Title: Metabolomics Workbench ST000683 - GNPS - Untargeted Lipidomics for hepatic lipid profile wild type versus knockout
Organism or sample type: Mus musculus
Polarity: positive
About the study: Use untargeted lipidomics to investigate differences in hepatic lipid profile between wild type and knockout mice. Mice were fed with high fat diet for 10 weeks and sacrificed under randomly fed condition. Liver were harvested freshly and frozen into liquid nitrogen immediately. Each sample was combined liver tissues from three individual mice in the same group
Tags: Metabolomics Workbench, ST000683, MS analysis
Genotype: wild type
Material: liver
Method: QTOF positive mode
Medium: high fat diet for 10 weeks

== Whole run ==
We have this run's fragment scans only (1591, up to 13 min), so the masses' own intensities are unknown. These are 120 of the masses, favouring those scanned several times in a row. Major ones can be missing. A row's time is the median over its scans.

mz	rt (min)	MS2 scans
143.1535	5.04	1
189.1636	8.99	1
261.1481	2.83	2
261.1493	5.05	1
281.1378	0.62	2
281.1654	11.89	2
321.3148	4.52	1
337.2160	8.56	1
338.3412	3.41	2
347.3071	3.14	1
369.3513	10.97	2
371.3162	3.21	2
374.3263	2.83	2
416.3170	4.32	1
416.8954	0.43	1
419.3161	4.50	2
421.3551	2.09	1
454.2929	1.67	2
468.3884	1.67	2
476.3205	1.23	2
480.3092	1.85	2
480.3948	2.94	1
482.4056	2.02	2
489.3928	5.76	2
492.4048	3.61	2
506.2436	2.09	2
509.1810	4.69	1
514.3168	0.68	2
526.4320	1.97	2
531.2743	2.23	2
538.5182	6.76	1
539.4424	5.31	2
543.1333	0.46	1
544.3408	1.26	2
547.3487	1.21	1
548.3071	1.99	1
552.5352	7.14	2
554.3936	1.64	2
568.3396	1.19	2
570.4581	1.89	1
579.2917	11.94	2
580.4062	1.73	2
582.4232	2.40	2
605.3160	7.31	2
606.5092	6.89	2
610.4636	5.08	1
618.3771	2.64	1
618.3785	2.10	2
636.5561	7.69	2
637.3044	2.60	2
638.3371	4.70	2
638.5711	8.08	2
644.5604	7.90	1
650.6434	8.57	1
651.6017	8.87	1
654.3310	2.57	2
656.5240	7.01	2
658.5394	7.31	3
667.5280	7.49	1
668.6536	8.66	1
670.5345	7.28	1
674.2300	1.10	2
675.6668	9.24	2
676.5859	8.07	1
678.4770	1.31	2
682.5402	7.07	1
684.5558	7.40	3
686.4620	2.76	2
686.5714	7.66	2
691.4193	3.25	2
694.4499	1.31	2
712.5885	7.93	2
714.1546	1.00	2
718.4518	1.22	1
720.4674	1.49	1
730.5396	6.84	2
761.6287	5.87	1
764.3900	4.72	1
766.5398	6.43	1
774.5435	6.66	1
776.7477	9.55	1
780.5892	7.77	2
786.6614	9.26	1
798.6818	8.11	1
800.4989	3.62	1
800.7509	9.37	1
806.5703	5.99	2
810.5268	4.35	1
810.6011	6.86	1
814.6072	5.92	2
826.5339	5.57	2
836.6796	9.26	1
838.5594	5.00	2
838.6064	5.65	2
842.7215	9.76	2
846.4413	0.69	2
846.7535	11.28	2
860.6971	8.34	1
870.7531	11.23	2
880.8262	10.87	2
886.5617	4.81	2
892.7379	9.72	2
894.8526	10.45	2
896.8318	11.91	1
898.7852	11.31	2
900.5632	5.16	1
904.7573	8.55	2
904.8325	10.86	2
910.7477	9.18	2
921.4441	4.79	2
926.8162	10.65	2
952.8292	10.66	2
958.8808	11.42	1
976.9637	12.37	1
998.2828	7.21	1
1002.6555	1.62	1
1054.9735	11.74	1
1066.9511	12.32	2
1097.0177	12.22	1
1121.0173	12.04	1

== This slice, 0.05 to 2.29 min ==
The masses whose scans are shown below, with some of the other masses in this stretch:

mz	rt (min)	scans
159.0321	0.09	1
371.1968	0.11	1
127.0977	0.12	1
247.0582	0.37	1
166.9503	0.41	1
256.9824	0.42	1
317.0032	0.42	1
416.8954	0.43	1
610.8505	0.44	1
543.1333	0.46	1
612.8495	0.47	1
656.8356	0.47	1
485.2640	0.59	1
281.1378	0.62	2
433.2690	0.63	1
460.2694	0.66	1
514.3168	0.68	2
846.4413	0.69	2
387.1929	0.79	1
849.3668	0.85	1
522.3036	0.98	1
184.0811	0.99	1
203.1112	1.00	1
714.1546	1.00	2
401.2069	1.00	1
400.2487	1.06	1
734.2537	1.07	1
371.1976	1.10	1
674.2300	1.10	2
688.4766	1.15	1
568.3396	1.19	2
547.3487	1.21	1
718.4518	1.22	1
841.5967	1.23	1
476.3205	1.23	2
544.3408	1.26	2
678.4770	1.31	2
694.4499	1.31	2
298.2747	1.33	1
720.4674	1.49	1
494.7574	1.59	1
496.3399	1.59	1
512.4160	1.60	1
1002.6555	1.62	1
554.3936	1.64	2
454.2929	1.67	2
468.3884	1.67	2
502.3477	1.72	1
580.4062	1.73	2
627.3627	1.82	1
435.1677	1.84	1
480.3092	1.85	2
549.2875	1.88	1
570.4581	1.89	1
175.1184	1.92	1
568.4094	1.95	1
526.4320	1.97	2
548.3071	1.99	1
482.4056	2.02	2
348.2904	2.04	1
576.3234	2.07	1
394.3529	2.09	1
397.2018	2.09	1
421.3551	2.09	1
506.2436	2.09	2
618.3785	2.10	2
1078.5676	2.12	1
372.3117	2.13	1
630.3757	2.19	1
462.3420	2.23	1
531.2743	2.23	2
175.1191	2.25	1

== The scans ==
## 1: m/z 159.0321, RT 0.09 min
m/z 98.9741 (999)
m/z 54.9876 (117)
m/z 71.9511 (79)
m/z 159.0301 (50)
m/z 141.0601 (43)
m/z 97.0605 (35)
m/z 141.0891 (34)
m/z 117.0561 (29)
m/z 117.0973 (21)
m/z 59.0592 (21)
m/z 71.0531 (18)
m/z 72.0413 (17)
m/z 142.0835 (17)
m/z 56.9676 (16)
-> Reads as inorganic or metal-containing ion.

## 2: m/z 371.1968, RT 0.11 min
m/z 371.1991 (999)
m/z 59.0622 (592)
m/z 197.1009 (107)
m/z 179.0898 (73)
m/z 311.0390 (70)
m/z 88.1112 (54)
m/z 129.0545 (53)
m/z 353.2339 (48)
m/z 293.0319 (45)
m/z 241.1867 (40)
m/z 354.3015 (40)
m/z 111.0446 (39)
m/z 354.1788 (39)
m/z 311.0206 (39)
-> Small ions: 111.0446 C6H7O2+, 88.1112 C5H14N+. Formula: undetermined. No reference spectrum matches.

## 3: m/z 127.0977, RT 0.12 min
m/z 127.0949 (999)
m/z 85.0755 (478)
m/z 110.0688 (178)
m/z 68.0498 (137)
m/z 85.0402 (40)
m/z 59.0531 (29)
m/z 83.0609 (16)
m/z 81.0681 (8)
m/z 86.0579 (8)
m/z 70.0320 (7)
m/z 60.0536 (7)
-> Small ions: 85.0755 C4H9N2+, 68.0498 C4H6N+. Formula: undetermined. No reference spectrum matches.

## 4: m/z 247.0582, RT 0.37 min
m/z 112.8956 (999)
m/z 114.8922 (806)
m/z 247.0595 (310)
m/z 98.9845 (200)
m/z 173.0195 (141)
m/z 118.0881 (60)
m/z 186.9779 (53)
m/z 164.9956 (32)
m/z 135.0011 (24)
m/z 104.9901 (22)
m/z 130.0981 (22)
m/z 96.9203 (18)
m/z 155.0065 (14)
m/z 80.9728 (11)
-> Likely formula C6H15O8P ([M+H]+, ion C6H16O8P+). Some main peaks are unassigned, so the spectrum may be mixed.

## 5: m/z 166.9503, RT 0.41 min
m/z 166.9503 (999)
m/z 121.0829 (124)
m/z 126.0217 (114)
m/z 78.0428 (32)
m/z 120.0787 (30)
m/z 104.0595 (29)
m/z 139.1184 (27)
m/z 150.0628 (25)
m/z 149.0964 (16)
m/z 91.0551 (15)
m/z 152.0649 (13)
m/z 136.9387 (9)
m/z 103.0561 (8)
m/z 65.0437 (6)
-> Formula: undetermined. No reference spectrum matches.

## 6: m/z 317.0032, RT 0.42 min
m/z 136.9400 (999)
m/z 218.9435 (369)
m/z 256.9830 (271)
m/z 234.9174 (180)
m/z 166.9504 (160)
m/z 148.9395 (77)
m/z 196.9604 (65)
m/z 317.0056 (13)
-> Reads as inorganic or metal-containing ion.

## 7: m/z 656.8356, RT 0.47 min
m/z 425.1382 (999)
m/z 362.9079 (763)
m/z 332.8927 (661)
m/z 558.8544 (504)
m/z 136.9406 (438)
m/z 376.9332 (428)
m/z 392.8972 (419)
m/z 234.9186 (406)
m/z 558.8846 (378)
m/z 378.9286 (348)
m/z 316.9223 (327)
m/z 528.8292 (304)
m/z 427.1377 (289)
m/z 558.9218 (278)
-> Reads as inorganic or metal-containing ion.

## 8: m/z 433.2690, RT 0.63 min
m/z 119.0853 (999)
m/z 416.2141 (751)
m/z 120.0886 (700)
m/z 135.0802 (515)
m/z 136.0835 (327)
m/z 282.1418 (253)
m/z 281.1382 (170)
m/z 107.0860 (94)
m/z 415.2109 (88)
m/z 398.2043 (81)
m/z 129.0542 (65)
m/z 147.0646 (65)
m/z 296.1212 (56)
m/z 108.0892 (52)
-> Small ions: 119.0853 C9H11+, 107.0860 C8H11+. Formula: undetermined. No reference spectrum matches.

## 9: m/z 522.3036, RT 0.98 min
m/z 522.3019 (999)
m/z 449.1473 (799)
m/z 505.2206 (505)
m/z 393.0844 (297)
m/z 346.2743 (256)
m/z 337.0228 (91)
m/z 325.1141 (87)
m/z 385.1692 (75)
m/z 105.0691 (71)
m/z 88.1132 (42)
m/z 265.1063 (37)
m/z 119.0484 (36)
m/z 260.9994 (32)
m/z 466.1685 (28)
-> Losses from the precursor: C6H8O6 to 346.2743. Small ions: 105.0691 C8H9+. Formula: undetermined. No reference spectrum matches.

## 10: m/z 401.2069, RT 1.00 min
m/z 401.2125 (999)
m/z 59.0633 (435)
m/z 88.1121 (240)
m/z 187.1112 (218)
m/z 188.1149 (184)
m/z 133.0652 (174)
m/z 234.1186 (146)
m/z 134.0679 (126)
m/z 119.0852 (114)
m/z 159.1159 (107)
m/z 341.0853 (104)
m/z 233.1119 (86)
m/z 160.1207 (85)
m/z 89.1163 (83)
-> Small ions: 119.0852 C9H11+, 88.1121 C5H14N+. Formula: undetermined. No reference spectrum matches.

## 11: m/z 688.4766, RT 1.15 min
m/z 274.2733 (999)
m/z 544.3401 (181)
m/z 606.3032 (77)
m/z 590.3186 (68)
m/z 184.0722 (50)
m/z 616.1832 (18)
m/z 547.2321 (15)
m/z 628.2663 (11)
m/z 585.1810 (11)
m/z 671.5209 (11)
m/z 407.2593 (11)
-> Formula candidates: C40H66NO8+, score 0.15. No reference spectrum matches.

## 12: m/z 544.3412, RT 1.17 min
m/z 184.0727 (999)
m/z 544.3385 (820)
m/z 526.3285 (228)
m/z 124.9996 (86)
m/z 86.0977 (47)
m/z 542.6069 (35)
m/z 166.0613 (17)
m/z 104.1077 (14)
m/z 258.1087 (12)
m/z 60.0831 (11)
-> Composition C28H51NO7P+; not identified further. Class: Glycerophospholipids.
Peak formulas, by exact mass:
  544.3385: precursor
  526.3285: C28H49NO6P+
  184.0727: C5H15NO4P+
  124.9996: C2H6O4P+

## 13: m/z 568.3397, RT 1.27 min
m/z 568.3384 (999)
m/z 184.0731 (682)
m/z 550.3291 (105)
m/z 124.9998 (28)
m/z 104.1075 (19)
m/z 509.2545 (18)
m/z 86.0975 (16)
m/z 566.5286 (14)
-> [M+H]+ of LPC 22:6, C30H50NO7P (rule-based lipid annotation).
Peak formulas, by exact mass:
  568.3384: precursor
  550.3291: C30H49NO6P+
  184.0731: C5H15NO4P+
  124.9998: C2H6O4P+

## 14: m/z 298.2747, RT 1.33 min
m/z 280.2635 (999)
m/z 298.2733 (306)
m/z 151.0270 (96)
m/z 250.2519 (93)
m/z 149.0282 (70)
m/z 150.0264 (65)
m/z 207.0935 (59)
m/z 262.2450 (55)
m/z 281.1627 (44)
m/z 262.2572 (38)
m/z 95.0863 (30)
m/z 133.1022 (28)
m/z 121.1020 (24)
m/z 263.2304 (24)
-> Likely formula C18H35NO2 ([M+H]+, ion C18H36NO2+).
Peak formulas, by exact mass:
  298.2733: precursor
  280.2635: C18H34NO+
  250.2519: C17H32N+

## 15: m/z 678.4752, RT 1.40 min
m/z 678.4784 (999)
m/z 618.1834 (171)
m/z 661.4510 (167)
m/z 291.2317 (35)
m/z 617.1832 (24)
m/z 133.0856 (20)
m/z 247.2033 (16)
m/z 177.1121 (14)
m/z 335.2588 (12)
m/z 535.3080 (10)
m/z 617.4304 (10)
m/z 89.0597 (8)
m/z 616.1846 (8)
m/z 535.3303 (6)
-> Composition C35H68NO11+; not identified further.
Peak formulas, by exact mass:
  678.4784: precursor
  661.4510: C35H65O11+
  535.3080: C26H47O11+
  335.2588: C21H35O3+
  291.2317: C19H31O2+
  177.1121: C8H17O4+
  133.0856: C6H13O3+
  89.0597: C4H9O2+

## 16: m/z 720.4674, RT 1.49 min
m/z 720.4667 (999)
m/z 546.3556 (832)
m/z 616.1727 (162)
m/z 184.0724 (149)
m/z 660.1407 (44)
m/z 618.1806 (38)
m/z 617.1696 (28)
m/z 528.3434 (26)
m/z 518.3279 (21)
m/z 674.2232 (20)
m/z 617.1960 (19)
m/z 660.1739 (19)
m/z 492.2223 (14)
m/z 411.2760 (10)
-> Formula candidates: C40H66NO10+, score 0.15. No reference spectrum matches.

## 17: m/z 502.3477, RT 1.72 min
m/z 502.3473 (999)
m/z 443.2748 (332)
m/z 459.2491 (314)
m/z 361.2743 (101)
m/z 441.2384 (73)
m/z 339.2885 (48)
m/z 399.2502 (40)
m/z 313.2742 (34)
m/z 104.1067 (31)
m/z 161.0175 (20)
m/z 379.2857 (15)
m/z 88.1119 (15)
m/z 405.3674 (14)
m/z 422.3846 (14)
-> Losses from the precursor: C3H9N to 443.2748. Small ions: 104.1067 C5H14NO+. Formula: undetermined. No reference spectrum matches.

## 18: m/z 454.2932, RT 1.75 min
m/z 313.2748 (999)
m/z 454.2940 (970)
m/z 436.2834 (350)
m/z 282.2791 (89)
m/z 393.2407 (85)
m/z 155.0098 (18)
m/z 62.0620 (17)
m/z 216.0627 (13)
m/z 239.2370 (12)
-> LPE 16:0, C21H44NO7P, [M+H]+; lysophosphatidylethanolamine by its class-specific fragments.
Peak formulas, by exact mass:
  454.2940: precursor
  436.2834: C21H43NO6P+
  393.2407: C19H38O6P+
  313.2748: C19H37O3+
  282.2791: C18H36NO+

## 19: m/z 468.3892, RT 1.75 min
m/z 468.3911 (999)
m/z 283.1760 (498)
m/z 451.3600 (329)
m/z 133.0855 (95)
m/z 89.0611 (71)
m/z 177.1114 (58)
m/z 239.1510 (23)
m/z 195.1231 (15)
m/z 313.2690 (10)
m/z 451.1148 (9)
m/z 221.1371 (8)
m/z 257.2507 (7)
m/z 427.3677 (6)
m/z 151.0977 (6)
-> Likely formula C24H50O7 ([M+NH4]+, ion C24H54NO7+). Class: Organooxygen compounds.
Candidates for C24H50O7 [M+NH4]+, with the chance of each:
  Hexaethylene glycol monododecyl ether, CCCCCCCCCCCCOCCOCCOCCOCCOCCOCCO, p=0.45
  CCCCCCCCCCC(C)OCCOCCOCCOCCOCCOCCO (in silico), p=0.04
  CCCCCCCC(CCCC)OCCOCCOCCOCCOCCOCCO, p=0.03
  none of these, p=0.48
Peak formulas, by exact mass:
  468.3911: precursor
  283.1760: C12H27O7+

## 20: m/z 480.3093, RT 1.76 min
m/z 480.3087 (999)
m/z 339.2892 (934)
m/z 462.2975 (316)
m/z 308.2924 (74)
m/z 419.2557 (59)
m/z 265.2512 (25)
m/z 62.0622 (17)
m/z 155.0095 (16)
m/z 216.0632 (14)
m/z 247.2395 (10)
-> [M+H]+ of LPE 18:1, C23H46NO7P (rule-based lipid annotation).
Peak formulas, by exact mass:
  480.3087: precursor
  462.2975: C23H45NO6P+
  419.2557: C21H40O6P+
  339.2892: C21H39O3+

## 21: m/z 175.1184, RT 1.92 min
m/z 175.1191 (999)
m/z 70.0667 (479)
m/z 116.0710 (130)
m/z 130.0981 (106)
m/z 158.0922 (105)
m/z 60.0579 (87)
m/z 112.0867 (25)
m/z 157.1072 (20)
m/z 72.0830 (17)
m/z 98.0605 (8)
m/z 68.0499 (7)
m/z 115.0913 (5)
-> Neutral formula C6H14N4O2 ([M+H]+); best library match Arginine, SMILES N=C(N)NCCCC(N)C(=O)O. Class: Organic acids and derivatives / Carboxylic acids and derivatives.
Peak formulas, by exact mass:
  175.1191: precursor
  158.0922: C6H12N3O2+
  130.0981: C5H12N3O+
  116.0710: C5H10NO2+
  112.0867: C5H10N3+
  98.0605: C5H8NO+

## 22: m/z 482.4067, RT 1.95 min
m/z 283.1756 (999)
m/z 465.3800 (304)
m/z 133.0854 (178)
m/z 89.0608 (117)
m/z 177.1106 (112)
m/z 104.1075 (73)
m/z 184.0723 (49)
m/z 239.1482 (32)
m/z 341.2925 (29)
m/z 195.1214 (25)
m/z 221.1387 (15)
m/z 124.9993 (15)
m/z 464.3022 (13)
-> Likely formula C25H52O7 ([M+NH4]+, ion C25H56NO7+). Class: Organooxygen compounds.
Candidates for C25H52O7 [M+NH4]+, with the chance of each:
  CCCCCCCCCCCCCOCCOCCOCCOCCOCCOCCO, p=0.22
  CCCCCCCCCCCC(C)OCCOCCOCCOCCOCCOCCO (in silico), p=0.10
  none of these, p=0.68
Peak formulas, by exact mass:
  465.3800: C25H53O7+
  283.1756: C12H27O7+

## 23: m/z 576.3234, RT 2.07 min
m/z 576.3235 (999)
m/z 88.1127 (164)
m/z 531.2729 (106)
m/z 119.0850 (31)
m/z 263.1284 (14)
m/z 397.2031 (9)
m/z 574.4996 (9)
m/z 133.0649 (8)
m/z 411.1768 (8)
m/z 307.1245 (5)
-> Small ions: 119.0850 C9H11+, 88.1127 C5H14N+. Formula: undetermined. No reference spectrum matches.

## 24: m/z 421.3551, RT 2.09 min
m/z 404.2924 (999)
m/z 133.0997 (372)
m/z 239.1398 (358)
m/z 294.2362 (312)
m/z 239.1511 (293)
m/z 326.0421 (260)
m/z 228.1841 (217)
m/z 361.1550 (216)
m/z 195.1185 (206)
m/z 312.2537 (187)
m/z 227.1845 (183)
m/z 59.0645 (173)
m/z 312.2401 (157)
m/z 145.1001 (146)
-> Formula: undetermined. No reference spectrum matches.

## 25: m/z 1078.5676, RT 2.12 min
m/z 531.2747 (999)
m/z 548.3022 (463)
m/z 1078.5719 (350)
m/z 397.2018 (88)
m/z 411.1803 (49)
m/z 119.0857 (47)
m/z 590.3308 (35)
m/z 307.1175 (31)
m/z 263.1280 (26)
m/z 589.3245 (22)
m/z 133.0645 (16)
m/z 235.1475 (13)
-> Tentative composition C66H80NO12+. This ion alone may not settle the call. Some main peaks are unassigned, so the spectrum may be mixed.

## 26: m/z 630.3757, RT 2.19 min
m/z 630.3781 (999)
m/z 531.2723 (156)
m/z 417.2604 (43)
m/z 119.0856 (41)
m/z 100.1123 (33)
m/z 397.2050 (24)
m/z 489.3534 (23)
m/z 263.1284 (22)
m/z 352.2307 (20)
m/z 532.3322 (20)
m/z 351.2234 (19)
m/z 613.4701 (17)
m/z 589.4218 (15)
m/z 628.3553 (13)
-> Small ions: 119.0856 C9H11+, 100.1123 C6H14N+. Formula: undetermined. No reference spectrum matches.

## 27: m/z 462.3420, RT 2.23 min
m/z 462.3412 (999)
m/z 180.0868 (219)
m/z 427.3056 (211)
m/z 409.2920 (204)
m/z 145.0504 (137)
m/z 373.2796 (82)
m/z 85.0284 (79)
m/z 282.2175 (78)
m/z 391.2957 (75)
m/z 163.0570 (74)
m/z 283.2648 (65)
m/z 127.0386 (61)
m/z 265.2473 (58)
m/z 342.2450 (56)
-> Tentative composition C24H48NO7+.

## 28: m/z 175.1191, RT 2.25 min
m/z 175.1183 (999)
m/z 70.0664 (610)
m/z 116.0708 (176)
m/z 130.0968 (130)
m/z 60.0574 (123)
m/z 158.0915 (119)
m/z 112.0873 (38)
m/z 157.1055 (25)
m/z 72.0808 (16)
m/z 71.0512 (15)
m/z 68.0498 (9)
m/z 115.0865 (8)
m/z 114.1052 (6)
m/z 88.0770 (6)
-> Putatively Arginine (C6H14N4O2, [M+H]+): N=C(N)NCCCC(N)C(=O)O.
Peak formulas, by exact mass:
  175.1183: precursor
  158.0915: C6H12N3O2+
  130.0968: C5H12N3O+
  116.0708: C5H10NO2+
  115.0865: C5H11N2O+
  112.0873: C5H10N3+
  72.0808: C4H10N+

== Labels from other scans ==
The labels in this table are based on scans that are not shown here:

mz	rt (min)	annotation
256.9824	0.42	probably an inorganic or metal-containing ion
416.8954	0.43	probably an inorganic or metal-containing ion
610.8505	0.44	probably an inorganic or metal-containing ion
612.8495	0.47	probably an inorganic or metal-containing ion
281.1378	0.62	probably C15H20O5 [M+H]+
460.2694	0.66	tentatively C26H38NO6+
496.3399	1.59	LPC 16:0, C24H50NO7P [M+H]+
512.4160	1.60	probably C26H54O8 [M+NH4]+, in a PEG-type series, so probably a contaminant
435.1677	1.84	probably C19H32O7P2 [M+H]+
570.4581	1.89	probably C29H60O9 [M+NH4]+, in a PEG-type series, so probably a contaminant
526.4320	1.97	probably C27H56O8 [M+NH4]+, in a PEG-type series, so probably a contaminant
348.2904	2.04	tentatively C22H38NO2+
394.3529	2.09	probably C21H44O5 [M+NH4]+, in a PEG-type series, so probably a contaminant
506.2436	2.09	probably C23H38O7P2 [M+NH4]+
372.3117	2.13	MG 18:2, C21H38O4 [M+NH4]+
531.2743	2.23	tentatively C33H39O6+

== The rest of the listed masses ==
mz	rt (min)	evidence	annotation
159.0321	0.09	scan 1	probably an inorganic or metal-containing ion
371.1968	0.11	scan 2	unlabelled
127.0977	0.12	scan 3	unlabelled
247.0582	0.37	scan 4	probably C6H15O8P [M+H]+ (the spectrum may be mixed)
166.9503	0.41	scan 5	unlabelled
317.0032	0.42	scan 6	probably an inorganic or metal-containing ion
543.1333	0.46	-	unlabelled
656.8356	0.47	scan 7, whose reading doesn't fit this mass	unlabelled
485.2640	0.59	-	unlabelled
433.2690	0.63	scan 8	unlabelled
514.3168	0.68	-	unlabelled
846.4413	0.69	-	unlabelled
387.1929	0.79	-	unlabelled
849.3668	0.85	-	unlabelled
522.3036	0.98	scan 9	unlabelled
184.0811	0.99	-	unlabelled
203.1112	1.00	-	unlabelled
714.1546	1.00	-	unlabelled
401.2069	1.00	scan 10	unlabelled
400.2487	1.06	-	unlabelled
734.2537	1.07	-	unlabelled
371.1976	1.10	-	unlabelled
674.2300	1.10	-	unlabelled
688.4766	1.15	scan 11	unlabelled
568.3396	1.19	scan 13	LPC 22:6, C30H50NO7P [M+H]+
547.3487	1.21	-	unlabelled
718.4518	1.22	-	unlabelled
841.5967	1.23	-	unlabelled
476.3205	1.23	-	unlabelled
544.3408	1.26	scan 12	C28H51NO7P+
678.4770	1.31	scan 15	C35H68NO11+
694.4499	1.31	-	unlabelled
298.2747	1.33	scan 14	probably C18H35NO2 [M+H]+
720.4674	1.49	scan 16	unlabelled
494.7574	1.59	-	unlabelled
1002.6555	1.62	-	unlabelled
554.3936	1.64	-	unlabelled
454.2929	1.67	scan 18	LPE 16:0, C21H44NO7P [M+H]+
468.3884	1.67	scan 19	probably C24H50O7 [M+NH4]+, in a PEG-type series, so probably a contaminant
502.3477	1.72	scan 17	unlabelled
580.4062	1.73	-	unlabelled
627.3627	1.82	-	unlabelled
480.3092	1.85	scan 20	LPE 18:1, C23H46NO7P [M+H]+
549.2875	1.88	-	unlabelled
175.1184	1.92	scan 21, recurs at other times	putatively Arginine, C6H14N4O2 [M+H]+ (perhaps background, or a peak's tail)
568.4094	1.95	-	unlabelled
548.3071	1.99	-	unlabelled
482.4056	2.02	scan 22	probably C25H52O7 [M+NH4]+, in a PEG-type series, so probably a contaminant
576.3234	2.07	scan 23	unlabelled
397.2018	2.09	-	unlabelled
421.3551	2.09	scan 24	unlabelled
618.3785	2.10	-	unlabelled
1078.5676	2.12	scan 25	tentatively C66H80NO12+ (the spectrum may be mixed)
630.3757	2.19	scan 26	unlabelled
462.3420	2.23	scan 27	tentatively C24H48NO7+
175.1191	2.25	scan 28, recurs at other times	putatively Arginine, C6H14N4O2 [M+H]+ (perhaps background, or a peak's tail)